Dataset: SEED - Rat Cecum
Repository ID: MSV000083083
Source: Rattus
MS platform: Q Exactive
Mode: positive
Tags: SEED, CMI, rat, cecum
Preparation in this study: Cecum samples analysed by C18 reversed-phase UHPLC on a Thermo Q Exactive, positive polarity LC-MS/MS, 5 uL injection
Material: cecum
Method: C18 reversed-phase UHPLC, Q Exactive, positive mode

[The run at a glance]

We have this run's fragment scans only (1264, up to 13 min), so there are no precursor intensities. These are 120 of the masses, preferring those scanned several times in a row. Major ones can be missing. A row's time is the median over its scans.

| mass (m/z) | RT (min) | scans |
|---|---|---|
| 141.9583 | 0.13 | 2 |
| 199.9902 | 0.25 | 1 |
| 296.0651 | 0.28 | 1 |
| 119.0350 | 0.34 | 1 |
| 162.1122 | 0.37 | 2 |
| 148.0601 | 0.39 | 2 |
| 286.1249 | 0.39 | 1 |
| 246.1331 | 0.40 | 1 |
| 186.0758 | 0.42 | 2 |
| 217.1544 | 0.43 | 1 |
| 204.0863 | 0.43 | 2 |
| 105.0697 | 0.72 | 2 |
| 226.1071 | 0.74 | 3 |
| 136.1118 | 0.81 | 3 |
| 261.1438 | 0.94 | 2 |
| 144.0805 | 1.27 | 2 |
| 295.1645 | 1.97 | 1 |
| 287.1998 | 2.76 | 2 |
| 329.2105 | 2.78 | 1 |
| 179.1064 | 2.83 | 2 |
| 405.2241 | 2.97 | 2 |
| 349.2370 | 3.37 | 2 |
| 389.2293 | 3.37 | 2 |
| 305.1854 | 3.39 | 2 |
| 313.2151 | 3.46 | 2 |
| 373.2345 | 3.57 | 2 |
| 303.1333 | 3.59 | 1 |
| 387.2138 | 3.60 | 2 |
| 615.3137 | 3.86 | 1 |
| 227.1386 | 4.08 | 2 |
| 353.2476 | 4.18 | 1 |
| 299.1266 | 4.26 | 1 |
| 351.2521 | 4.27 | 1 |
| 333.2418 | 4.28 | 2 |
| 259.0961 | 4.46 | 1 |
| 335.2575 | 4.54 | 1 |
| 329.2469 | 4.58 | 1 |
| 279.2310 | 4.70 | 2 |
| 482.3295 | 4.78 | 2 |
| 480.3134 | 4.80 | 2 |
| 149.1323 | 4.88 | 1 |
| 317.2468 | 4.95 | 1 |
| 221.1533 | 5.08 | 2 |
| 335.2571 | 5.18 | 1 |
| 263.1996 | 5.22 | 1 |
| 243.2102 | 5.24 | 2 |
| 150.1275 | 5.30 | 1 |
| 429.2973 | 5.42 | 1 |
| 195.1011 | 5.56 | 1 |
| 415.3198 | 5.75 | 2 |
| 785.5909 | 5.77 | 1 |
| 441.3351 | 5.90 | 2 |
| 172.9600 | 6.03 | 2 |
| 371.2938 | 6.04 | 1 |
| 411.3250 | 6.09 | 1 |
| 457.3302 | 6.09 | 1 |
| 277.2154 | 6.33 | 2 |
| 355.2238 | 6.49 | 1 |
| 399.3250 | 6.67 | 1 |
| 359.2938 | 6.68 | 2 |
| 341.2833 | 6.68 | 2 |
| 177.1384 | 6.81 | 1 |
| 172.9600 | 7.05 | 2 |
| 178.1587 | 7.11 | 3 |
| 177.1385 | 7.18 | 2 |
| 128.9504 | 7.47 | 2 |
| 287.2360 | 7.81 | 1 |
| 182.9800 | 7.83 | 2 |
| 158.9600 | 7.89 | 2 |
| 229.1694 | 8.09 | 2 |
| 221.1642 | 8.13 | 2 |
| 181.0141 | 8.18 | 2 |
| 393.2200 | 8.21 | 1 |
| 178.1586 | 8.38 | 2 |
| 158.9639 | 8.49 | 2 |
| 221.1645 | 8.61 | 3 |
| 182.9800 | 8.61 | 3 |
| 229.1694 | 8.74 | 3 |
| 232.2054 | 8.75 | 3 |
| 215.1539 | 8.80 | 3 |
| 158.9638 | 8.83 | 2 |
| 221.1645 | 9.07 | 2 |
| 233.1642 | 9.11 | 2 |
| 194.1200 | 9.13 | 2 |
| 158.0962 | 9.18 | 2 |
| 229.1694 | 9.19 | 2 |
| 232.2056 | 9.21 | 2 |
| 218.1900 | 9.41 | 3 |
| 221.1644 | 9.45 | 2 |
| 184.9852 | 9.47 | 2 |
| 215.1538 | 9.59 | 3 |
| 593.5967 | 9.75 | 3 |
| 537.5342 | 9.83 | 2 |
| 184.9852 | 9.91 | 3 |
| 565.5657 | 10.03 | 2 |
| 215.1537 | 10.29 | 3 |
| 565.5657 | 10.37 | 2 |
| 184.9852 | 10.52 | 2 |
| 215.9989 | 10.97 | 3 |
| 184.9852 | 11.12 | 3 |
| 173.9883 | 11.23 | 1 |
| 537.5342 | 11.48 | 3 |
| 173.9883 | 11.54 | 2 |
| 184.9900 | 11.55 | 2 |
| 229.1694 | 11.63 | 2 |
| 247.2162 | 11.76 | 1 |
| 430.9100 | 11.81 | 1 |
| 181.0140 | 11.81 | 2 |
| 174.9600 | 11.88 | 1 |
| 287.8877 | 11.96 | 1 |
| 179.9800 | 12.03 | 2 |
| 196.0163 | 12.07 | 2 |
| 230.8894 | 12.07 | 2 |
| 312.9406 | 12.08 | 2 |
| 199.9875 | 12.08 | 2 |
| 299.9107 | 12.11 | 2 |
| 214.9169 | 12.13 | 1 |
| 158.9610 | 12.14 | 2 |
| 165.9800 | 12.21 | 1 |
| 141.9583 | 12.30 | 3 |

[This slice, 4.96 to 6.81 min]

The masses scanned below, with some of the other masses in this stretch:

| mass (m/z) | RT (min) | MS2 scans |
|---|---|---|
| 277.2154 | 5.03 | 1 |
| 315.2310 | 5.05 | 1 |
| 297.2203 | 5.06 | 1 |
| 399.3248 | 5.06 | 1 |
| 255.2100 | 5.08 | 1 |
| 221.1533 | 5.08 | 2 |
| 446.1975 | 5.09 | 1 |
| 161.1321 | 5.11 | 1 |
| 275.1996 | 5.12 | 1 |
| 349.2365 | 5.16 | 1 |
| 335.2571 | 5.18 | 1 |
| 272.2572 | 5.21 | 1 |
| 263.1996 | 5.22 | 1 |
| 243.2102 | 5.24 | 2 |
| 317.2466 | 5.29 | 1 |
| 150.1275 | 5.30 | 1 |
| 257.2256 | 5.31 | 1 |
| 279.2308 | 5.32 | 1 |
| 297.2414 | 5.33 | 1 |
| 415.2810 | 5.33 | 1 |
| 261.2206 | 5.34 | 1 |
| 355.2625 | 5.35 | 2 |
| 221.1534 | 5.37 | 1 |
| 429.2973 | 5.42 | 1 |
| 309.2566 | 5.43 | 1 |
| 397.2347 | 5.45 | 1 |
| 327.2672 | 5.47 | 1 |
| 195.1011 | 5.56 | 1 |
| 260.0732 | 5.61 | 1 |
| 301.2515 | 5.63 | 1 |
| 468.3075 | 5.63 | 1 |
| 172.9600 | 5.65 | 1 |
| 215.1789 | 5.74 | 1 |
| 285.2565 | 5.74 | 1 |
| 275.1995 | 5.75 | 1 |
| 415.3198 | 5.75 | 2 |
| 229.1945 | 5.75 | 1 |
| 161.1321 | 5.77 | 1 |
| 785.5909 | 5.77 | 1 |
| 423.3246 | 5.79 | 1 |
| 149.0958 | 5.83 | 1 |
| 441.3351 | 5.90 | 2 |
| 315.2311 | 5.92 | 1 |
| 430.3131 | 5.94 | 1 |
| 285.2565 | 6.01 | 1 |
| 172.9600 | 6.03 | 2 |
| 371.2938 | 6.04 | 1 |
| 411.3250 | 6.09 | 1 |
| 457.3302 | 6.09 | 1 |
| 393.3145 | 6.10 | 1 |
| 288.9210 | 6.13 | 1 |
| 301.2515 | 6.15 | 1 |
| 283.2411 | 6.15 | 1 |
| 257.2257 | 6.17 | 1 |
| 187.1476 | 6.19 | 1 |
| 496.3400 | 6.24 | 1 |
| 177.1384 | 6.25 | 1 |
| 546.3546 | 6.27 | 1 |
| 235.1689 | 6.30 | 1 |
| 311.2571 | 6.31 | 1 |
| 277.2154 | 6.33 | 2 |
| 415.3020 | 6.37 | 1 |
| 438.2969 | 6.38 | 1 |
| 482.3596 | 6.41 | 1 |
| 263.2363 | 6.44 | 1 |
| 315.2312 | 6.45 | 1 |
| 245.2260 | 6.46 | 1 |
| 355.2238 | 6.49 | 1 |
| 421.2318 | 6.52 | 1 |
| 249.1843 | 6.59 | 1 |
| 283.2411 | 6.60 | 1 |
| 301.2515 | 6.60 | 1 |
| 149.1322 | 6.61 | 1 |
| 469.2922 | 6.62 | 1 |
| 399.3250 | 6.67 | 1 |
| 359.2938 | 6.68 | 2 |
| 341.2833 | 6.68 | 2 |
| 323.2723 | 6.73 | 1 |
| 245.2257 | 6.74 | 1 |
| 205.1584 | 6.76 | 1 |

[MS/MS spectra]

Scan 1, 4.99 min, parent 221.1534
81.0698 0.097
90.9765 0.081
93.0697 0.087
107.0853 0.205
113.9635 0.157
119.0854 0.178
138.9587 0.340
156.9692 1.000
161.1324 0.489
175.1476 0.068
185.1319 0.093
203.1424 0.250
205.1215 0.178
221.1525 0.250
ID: Ion C14H21O2+, likely [M+H]+ of C14H20O2; structure open.

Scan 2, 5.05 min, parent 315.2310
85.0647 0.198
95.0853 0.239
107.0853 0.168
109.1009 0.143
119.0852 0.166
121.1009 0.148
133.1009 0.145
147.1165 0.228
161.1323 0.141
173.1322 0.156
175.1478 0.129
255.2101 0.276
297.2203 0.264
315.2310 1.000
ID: The ion is C21H31O2+. Confidence 1.00. Class: Steroids and steroid derivatives.
Annotated peaks:
85.0647 C5H9O+
95.0853 C7H11+
107.0853 C8H11+
109.1009 C8H13+
119.0852 C9H11+
121.1009 C9H13+
133.1009 C10H13+
147.1165 C11H15+
161.1323 C12H17+
173.1322 C13H17+
175.1478 C13H19+
255.2101 C19H27+
297.2203 C21H29O+
315.2310 C21H31O2+ (precursor)

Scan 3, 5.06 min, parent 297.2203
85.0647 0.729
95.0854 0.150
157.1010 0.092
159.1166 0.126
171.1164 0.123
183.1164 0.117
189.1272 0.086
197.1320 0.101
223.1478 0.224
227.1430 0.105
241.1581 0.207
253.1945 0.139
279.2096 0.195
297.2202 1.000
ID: The ion is C21H29O+. Confidence 0.96. Class: Steroids and steroid derivatives.
Annotated peaks:
85.0647 C5H9O+
95.0854 C7H11+
157.1010 C12H13+
159.1166 C12H15+
171.1164 C13H15+
183.1164 C14H15+
189.1272 C13H17O+
197.1320 C15H17+
223.1478 C17H19+
227.1430 C16H19O+
241.1581 C17H21O+
253.1945 C19H25+
279.2096 C21H27+
297.2202 C21H29O+ (precursor)

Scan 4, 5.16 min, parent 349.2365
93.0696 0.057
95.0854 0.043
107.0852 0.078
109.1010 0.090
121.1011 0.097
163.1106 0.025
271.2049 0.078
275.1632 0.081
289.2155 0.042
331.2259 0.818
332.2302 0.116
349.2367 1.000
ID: Ion C21H33O4+, likely [M+H]+ of C21H32O4; structure open. Confidence 0.96. Class: Prenol lipids.
Ranked candidates for C21H32O4 [M+H]+:
Alfadolone, CC12CC(=O)C3C(CCC4CC(O)CCC43C)C1CCC2C(=O)CO, p=0.40
CC(=O)C1(O)CCC2C3CCC4CC(O)CCC4(C)C3C(=O)CC21C, p=0.06
not listed, p=0.54
Annotated peaks:
93.0696 C7H9+
95.0854 C7H11+
107.0852 C8H11+
109.1010 C8H13+
121.1011 C9H13+
271.2049 C19H27O+
275.1632 C17H23O3+
289.2155 C19H29O2+
331.2259 C21H31O3+
349.2367 C21H33O4+ (precursor)

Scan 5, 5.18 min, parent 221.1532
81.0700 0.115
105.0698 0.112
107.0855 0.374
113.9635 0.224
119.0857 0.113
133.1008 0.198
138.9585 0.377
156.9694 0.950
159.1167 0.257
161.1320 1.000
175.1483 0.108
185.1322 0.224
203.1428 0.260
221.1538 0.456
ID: Ion C14H21O2+, likely [M+H]+ of C14H20O2; structure open. Confidence 0.90.
Ranked candidates for C14H20O2 [M+H]+:
C=C1CCCC2(C)CC3OC(=O)CC3CC12, p=0.10
not listed, p=0.90
Annotated peaks:
81.0700 C6H9+
105.0698 C8H9+
107.0855 C8H11+
119.0857 C9H11+
133.1008 C10H13+
159.1167 C12H15+
161.1320 C12H17+
175.1483 C13H19+
185.1322 C14H17+
203.1428 C14H19O+
221.1538 C14H21O2+ (precursor)

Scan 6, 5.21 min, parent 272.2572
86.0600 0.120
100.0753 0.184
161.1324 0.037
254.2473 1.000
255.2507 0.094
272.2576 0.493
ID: Ion C16H34NO2+, likely [M+H]+ of C16H33NO2; structure open. Confidence 0.81.
Ranked candidates for C16H33NO2 [M+H]+:
CCCCCCCCCCCCN1CCOC(O)C1 (in silico), p=0.11
not listed, p=0.89
Annotated peaks:
86.0600 C4H8NO+
100.0753 C5H10NO+
254.2473 C16H32NO+
272.2576 C16H34NO2+ (precursor)

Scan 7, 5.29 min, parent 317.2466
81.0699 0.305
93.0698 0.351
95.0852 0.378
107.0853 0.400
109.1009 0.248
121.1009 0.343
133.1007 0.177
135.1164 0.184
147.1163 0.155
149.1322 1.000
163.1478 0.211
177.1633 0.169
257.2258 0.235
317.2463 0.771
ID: The ion is C21H33O2+. Confidence 1.00.
Annotated peaks:
81.0699 C6H9+
93.0698 C7H9+
95.0852 C7H11+
107.0853 C8H11+
109.1009 C8H13+
121.1009 C9H13+
133.1007 C10H13+
135.1164 C10H15+
147.1163 C11H15+
149.1322 C11H17+
163.1478 C12H19+
177.1633 C13H21+
257.2258 C19H29+
317.2463 C21H33O2+ (precursor)

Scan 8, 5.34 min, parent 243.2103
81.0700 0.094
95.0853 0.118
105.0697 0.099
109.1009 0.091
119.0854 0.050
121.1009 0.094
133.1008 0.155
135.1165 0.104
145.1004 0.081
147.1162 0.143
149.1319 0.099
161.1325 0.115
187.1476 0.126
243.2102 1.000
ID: The ion is C18H27+. Confidence 1.00.
Annotated peaks:
81.0700 C6H9+
95.0853 C7H11+
105.0697 C8H9+
109.1009 C8H13+
119.0854 C9H11+
121.1009 C9H13+
133.1008 C10H13+
135.1165 C10H15+
145.1004 C11H13+
147.1162 C11H15+
149.1319 C11H17+
161.1325 C12H17+
187.1476 C14H19+
243.2102 C18H27+ (precursor)

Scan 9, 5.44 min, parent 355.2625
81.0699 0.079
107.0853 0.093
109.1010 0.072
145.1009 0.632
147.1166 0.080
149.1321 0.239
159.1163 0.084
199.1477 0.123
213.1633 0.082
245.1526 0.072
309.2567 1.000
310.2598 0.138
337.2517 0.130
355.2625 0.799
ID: The ion is C24H35O2+. Confidence 1.00. Class: Steroids and steroid derivatives.
Annotated peaks:
81.0699 C6H9+
107.0853 C8H11+
109.1010 C8H13+
145.1009 C11H13+
147.1166 C11H15+
149.1321 C11H17+
159.1163 C12H15+
199.1477 C15H19+
213.1633 C16H21+
245.1526 C16H21O2+
309.2567 C23H33+
337.2517 C24H33O+
355.2625 C24H35O2+ (precursor)

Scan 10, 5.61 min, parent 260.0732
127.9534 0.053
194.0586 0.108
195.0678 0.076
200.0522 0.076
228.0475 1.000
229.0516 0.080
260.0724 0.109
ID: Ion C14H14NO2S+, likely [M+H]+ of C14H13NO2S; structure open. Confidence 0.94.
Annotated peaks:
200.0522 C12H10NS+
228.0475 C13H10NOS+
260.0724 C14H14NO2S+ (precursor)

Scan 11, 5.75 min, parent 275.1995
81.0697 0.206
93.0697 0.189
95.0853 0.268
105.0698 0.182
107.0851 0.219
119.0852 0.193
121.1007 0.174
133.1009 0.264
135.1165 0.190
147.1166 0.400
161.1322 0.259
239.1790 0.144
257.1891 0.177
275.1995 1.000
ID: The ion is C18H27O2+. Confidence 1.00.
Annotated peaks:
81.0697 C6H9+
93.0697 C7H9+
95.0853 C7H11+
105.0698 C8H9+
107.0851 C8H11+
119.0852 C9H11+
121.1007 C9H13+
133.1009 C10H13+
135.1165 C10H15+
147.1166 C11H15+
161.1322 C12H17+
239.1790 C18H23+
257.1891 C18H25O+
275.1995 C18H27O2+ (precursor)

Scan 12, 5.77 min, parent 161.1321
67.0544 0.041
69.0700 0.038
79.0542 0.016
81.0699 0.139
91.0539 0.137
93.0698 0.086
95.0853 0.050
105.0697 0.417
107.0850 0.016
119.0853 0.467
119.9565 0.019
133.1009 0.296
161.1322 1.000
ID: The ion is C12H17+. Confidence 0.99.
Annotated peaks:
67.0544 C5H7+
69.0700 C5H9+
81.0699 C6H9+
91.0539 C7H7+
93.0698 C7H9+
95.0853 C7H11+
105.0697 C8H9+
119.0853 C9H11+
133.1009 C10H13+
161.1322 C12H17+ (precursor)

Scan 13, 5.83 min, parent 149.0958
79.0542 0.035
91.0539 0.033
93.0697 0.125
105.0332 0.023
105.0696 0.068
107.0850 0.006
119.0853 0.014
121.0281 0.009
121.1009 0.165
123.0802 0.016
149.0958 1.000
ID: The ion is C10H13O+. Confidence 1.00.
Annotated peaks:
79.0542 C6H7+
91.0539 C7H7+
93.0697 C7H9+
105.0332 C7H5O+
105.0696 C8H9+
119.0853 C9H11+
121.1009 C9H13+
123.0802 C8H11O+
149.0958 C10H13O+ (precursor)

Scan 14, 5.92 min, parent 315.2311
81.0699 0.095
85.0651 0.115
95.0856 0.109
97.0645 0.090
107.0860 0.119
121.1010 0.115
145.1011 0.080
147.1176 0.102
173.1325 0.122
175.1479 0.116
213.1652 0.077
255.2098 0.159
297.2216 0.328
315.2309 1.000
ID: The ion is C21H31O2+. Confidence 1.00. Class: Steroids and steroid derivatives.
Annotated peaks:
81.0699 C6H9+
85.0651 C5H9O+
95.0856 C7H11+
97.0645 C6H9O+
107.0860 C8H11+
121.1010 C9H13+
145.1011 C11H13+
173.1325 C13H17+
175.1479 C13H19+
255.2098 C19H27+
297.2216 C21H29O+
315.2309 C21H31O2+ (precursor)

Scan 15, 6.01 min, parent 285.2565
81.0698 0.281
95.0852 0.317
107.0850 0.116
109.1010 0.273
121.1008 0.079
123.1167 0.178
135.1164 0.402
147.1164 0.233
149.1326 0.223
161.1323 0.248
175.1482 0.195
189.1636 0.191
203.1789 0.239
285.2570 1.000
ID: The ion is C21H33+. Confidence 1.00.
Ranked candidates:
pregnanediol, CC(O)C1CCC2C3CCC4CC(O)CCC4(C)C3CCC12C as [M+H-2H2O]+, p=0.46
5alpha-pregnene-3beta-ol, C=CC1CCC2C3CCC4CC(O)CCC4(C)C3CCC12C as [M+H-H2O]+, p=0.04
not listed, p=0.50
Annotated peaks:
81.0698 C6H9+
95.0852 C7H11+
107.0850 C8H11+
109.1010 C8H13+
121.1008 C9H13+
123.1167 C9H15+
135.1164 C10H15+
147.1164 C11H15+
149.1326 C11H17+
161.1323 C12H17+
175.1482 C13H19+
189.1636 C14H21+
203.1789 C15H23+
285.2570 C21H33+ (precursor)

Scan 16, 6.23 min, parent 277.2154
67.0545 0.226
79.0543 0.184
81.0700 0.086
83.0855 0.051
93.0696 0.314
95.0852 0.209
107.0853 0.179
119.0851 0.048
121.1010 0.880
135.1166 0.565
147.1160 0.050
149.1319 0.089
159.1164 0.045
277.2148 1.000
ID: The ion is C18H29O2+. Confidence 1.00. Class: Fatty Acyls.
Annotated peaks:
67.0545 C5H7+
79.0543 C6H7+
81.0700 C6H9+
83.0855 C6H11+
93.0696 C7H9+
95.0852 C7H11+
107.0853 C8H11+
119.0851 C9H11+
121.1010 C9H13+
135.1166 C10H15+
147.1160 C11H15+
149.1319 C11H17+
159.1164 C12H15+
277.2148 C18H29O2+ (precursor)

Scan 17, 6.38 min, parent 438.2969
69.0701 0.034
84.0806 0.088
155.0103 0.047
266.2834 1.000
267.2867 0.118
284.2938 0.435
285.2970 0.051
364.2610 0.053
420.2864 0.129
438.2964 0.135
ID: Lipid LPE O-16:1 (C21H44NO6P, [M+H]+), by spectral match.
Annotated peaks:
84.0806 C5H10N+
155.0103 C3H8O5P+
266.2834 C18H36N+
284.2938 C18H38NO+
364.2610 C18H39NO4P+
420.2864 C21H43NO5P+
438.2964 C21H45NO6P+ (precursor)

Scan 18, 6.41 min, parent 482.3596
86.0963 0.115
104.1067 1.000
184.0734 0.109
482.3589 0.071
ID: LPC O-16:0, C24H52NO6P, [M+H]+ (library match). Class: ether lysophosphatidylcholine.
Annotated peaks:
86.0963 C5H12N+
104.1067 C5H14NO+
184.0734 C5H15NO4P+
482.3589 C24H53NO6P+ (precursor)

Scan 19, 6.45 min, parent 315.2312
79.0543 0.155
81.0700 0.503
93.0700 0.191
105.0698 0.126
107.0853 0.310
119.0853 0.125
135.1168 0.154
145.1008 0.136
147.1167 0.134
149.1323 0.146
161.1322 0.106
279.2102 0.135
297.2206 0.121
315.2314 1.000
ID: The ion is C21H31O2+. Confidence 1.00. Class: Steroids and steroid derivatives.
Annotated peaks:
79.0543 C6H7+
81.0700 C6H9+
93.0700 C7H9+
105.0698 C8H9+
107.0853 C8H11+
119.0853 C9H11+
135.1168 C10H15+
145.1008 C11H13+
147.1167 C11H15+
149.1323 C11H17+
161.1322 C12H17+
279.2102 C21H27+
297.2206 C21H29O+
315.2314 C21H31O2+ (precursor)

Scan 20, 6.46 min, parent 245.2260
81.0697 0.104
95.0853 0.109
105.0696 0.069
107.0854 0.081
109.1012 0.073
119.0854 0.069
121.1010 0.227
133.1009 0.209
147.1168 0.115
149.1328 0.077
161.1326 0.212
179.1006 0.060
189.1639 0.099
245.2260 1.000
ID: The ion is C18H29+. Confidence 1.00.
Annotated peaks:
81.0697 C6H9+
95.0853 C7H11+
105.0696 C8H9+
107.0854 C8H11+
109.1012 C8H13+
119.0854 C9H11+
121.1010 C9H13+
133.1009 C10H13+
147.1168 C11H15+
149.1328 C11H17+
161.1326 C12H17+
189.1639 C14H21+
245.2260 C18H29+ (precursor)

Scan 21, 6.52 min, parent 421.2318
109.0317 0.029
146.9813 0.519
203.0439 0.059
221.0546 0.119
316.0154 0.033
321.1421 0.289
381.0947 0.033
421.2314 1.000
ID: Ion C18H39NaO7P+, likely [M+Na]+ of C18H39O7P; structure open. Confidence 1.00. Class: Organic phosphoric acids and derivatives.
Ranked candidates for C18H39O7P [M+Na]+:
Tri(butoxyethyl)phosphate, CCCCOCCOP(=O)(OCCOCCCC)OCCOCCCC, p=0.17
not listed, p=0.83
Annotated peaks:
146.9813 C2H5NaO4P+
203.0439 C6H13NaO4P+
221.0546 C6H15NaO5P+
321.1421 C12H27NaO6P+
421.2314 C18H39NaO7P+ (precursor)

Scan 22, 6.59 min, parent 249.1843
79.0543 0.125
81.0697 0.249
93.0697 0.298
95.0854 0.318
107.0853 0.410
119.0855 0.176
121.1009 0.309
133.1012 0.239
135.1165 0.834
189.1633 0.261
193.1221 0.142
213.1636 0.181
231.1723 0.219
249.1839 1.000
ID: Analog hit: FA 18:3;O | [M+H-H2O]+ | delta -28.0313 | -C2H4. 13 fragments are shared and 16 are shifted. Ion formula C16H25O2+. The link is tentative.
Annotated peaks:
79.0543 C6H7+
81.0697 C6H9+
93.0697 C7H9+
95.0854 C7H11+
107.0853 C8H11+
119.0855 C9H11+
121.1009 C9H13+
133.1012 C10H13+
135.1165 C10H15+
189.1633 C14H21+
193.1221 C12H17O2+
213.1636 C16H21+
249.1839 C16H25O2+ (precursor)

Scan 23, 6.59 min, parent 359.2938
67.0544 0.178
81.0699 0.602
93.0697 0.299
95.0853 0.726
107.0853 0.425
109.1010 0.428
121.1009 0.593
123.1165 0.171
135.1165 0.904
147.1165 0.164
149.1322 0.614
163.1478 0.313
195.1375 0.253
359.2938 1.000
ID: Neutral formula C24H40O3 ([M+H-H2O]+); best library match Lithocholic acid, SMILES CC(CCC(=O)O)C1CCC2C3CCC4CC(O)CCC4(C)C3CCC12C. Class: Lipids and lipid-like molecules / Steroids and steroid derivatives.
Annotated peaks:
67.0544 C5H7+
81.0699 C6H9+
93.0697 C7H9+
95.0853 C7H11+
107.0853 C8H11+
109.1010 C8H13+
121.1009 C9H13+
123.1165 C9H15+
135.1165 C10H15+
147.1165 C11H15+
149.1322 C11H17+
163.1478 C12H19+
195.1375 C12H19O2+
359.2938 C24H39O2+ (precursor)

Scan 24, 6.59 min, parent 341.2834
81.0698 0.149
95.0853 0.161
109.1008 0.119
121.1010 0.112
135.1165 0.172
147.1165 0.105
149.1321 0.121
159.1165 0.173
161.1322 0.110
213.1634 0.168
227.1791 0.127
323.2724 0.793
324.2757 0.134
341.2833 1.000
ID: Ion C24H37O+, likely [M+H-2H2O]+ of C24H40O3; structure open. Confidence 0.80. Class: Steroids and steroid derivatives.
Ranked candidates:
CC(CCC=O)C1CCC2C3C(O)CC4CCCCC4(C)C3CC(O)C12C as [M+H-2H2O]+, p=0.06
CC(CCC=O)C1CCC2C3CCC4CC(=O)CCC4(C)C3CCC12C as [M+H-H2O]+, p=0.05
Lithocholic acid, CC(CCC(=O)O)C1CCC2C3CCC4CC(O)CCC4(C)C3CCC12C as [M+H-2H2O]+, p=0.04
CC(CCC=O)C1CCC2C3CC(O)C4CC(O)CCC4(C)C3CCC12C as [M+H-2H2O]+, p=0.03
not listed, p=0.82
Annotated peaks:
81.0698 C6H9+
95.0853 C7H11+
109.1008 C8H13+
121.1010 C9H13+
135.1165 C10H15+
147.1165 C11H15+
149.1321 C11H17+
159.1165 C12H15+
161.1322 C12H17+
213.1634 C16H21+
227.1791 C17H23+
323.2724 C24H35+
341.2833 C24H37O+ (precursor)

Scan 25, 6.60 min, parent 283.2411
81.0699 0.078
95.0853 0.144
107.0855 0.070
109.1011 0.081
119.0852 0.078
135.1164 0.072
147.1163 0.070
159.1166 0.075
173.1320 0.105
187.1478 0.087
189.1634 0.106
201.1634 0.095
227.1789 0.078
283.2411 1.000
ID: The ion is C21H31+. Confidence 0.95.
Ranked candidates for C21H34O2 [M+H-2H2O]+:
C=CC1CCC2C3C(O)CC4CC(O)CCC4(C)C3CCC12C, p=0.16
C=CC1CCC2C3CCC4CC(O)CCC4(C)C3CC(O)C12C, p=0.09
not listed, p=0.75
Annotated peaks:
81.0699 C6H9+
95.0853 C7H11+
107.0855 C8H11+
109.1011 C8H13+
119.0852 C9H11+
135.1164 C10H15+
147.1163 C11H15+
159.1166 C12H15+
173.1320 C13H17+
187.1478 C14H19+
189.1634 C14H21+
201.1634 C15H21+
227.1789 C17H23+
283.2411 C21H31+ (precursor)

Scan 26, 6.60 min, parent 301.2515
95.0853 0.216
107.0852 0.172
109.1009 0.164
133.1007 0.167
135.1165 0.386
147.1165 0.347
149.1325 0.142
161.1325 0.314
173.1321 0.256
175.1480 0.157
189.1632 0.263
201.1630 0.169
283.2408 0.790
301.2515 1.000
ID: The ion is C21H33O+. Confidence 1.00.
Annotated peaks:
95.0853 C7H11+
107.0852 C8H11+
109.1009 C8H13+
133.1007 C10H13+
135.1165 C10H15+
147.1165 C11H15+
149.1325 C11H17+
161.1325 C12H17+
173.1321 C13H17+
175.1480 C13H19+
189.1632 C14H21+
201.1630 C15H21+
283.2408 C21H31+
301.2515 C21H33O+ (precursor)

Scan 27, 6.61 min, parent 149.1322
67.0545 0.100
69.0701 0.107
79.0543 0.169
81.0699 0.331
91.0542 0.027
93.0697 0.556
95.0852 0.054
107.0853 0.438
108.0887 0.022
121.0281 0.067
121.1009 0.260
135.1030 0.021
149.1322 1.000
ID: The ion is C11H17+. Confidence 1.00.
Annotated peaks:
67.0545 C5H7+
69.0701 C5H9+
79.0543 C6H7+
81.0699 C6H9+
91.0542 C7H7+
93.0697 C7H9+
95.0852 C7H11+
107.0853 C8H11+
121.1009 C9H13+
149.1322 C11H17+ (precursor)

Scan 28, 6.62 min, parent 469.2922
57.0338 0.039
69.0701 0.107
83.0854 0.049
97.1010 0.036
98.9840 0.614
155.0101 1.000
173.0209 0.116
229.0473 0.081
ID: [M+H]+ of LPG O-16:1, C22H45O8P. Confidence 0.92.
Annotated peaks:
69.0701 C5H9+
83.0854 C6H11+
98.9840 H4O4P+
155.0101 C3H8O5P+
173.0209 C3H10O6P+
229.0473 C6H14O7P+

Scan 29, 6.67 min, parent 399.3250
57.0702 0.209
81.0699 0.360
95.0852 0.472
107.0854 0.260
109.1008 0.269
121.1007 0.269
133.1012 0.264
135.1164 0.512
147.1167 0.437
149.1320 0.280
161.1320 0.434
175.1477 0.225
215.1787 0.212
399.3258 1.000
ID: Ion C27H43O2+, likely [M+H-2H2O]+ of C27H46O4; structure open. Confidence 0.73.
Ranked candidates:
3beta,7beta-Dihydroxy-5beta-cholestan-26-oic acid, CC(CCCC(C)C1CCC2C3C(O)CC4CC(O)CCC4(C)C3CCC12C)C(=O)O as [M+H-2H2O]+, p=0.21
3-hydroxy-5-cholestenoic acid, CC(CCCC(C)C1CCC2C3CC=C4CC(O)CCC4(C)C3CCC12C)C(=O)O as [M+H-H2O]+, p=0.20
not listed, p=0.59
Annotated peaks:
57.0702 C4H9+
81.0699 C6H9+
95.0852 C7H11+
107.0854 C8H11+
109.1008 C8H13+
121.1007 C9H13+
133.1012 C10H13+
135.1164 C10H15+
147.1167 C11H15+
149.1320 C11H17+
161.1320 C12H17+
175.1477 C13H19+
215.1787 C16H23+
399.3258 C27H43O2+ (precursor)

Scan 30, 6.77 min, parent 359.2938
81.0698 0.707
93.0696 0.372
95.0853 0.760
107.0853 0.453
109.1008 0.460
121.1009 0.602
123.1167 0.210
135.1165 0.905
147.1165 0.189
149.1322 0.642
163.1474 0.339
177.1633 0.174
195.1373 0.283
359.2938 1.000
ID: [M+H-H2O]+, C24H40O3, C1CC2C(CCC3(C)C(C(C)CCC(=O)O)CCC23)C2(C)CCC(O)CC12, Lithocholic acid [level 2].
Annotated peaks:
81.0698 C6H9+
93.0696 C7H9+
95.0853 C7H11+
107.0853 C8H11+
109.1008 C8H13+
121.1009 C9H13+
123.1167 C9H15+
135.1165 C10H15+
147.1165 C11H15+
149.1322 C11H17+
163.1474 C12H19+
177.1633 C13H21+
195.1373 C12H19O2+
359.2938 C24H39O2+ (precursor)

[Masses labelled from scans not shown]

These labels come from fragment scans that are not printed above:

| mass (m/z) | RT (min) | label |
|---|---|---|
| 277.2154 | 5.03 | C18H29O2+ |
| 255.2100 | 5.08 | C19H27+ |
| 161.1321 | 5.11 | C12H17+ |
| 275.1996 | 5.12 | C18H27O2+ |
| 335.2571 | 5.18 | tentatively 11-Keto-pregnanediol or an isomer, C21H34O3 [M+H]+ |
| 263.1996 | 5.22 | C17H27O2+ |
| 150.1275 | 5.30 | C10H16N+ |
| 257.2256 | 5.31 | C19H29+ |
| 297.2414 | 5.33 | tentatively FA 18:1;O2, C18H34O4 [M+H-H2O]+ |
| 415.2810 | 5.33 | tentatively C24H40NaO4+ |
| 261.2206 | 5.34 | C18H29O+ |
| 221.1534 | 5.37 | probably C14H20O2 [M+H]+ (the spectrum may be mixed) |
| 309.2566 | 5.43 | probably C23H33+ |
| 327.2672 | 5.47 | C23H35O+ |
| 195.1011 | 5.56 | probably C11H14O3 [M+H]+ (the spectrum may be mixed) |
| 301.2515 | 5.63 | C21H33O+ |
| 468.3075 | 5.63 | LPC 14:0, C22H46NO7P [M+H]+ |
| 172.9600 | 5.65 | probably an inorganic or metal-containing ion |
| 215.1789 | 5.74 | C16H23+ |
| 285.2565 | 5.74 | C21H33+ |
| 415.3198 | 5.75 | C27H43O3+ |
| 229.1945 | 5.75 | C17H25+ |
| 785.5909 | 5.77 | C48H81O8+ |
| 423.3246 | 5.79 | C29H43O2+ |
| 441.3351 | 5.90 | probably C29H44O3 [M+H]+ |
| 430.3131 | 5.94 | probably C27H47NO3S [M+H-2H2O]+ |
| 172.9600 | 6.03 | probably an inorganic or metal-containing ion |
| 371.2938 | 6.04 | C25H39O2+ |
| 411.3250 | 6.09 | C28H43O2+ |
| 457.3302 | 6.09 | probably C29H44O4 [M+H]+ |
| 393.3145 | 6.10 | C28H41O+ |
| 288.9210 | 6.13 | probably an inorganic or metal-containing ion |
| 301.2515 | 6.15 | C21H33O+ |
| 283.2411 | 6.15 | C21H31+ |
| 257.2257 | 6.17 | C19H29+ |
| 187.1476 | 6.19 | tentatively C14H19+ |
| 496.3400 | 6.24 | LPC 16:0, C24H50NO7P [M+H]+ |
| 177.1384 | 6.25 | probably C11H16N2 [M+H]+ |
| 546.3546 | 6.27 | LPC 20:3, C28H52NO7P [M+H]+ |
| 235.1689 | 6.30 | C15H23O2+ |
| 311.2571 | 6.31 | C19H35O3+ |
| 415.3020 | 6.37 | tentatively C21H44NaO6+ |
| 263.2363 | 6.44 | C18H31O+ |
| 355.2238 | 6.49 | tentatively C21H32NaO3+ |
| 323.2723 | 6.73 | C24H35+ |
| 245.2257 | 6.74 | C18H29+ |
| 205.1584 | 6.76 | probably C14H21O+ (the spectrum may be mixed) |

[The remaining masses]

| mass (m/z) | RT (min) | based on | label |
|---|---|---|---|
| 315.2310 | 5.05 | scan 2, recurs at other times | C21H31O2+ (perhaps background, or a peak's tail) |
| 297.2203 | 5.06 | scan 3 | C21H29O+ |
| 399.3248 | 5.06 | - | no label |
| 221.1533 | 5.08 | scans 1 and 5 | probably C14H20O2 [M+H]+ |
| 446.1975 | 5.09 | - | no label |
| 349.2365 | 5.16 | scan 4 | probably C21H32O4 [M+H]+ |
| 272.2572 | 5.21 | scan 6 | probably C16H33NO2 [M+H]+ |
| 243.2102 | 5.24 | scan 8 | C18H27+ |
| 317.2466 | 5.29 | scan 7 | C21H33O2+ |
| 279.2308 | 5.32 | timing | probably [M+H-2H2O]+ of the molecule that gives 297.2414 (tentatively FA 18:1;O2) |
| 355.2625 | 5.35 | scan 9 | C24H35O2+ |
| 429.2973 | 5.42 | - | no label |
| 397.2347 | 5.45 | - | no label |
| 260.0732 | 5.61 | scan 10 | probably C14H13NO2S [M+H]+ |
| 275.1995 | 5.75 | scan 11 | C18H27O2+ |
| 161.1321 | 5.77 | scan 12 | C12H17+ |
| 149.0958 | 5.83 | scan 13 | C10H13O+ |
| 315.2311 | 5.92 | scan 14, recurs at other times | C21H31O2+ (perhaps background, or a peak's tail) |
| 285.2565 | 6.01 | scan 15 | C21H33+ |
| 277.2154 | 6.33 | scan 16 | C18H29O2+ |
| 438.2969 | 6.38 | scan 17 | putatively LPE O-16:1, C21H44NO6P [M+H]+ |
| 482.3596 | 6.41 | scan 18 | putatively LPC O-16:0, C24H52NO6P [M+H]+ |
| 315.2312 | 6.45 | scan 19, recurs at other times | C21H31O2+ (perhaps background, or a peak's tail) |
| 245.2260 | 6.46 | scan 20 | C18H29+ |
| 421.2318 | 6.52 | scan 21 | probably C18H39O7P [M+Na]+ |
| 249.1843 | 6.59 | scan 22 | C16H25O2+ |
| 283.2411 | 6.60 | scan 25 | C21H31+ |
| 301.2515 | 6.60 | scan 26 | C21H33O+ |
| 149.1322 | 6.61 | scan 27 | C11H17+ |
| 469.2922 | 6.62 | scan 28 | LPG O-16:1, C22H45O8P [M+H]+ |
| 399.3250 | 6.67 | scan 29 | probably C27H46O4 [M+H-2H2O]+ |
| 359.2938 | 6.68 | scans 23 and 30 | putatively Lithocholic acid, C24H40O3 [M+H-H2O]+ |
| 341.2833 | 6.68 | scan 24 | probably C24H40O3 [M+H-2H2O]+ |

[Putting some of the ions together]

- At 5.33 min, 2 masses probably come from one molecule, tentatively FA 18:1;O2 (C18H34O4): 297.2414 [M+H-H2O]+ and 279.2308 [M+H-2H2O]+.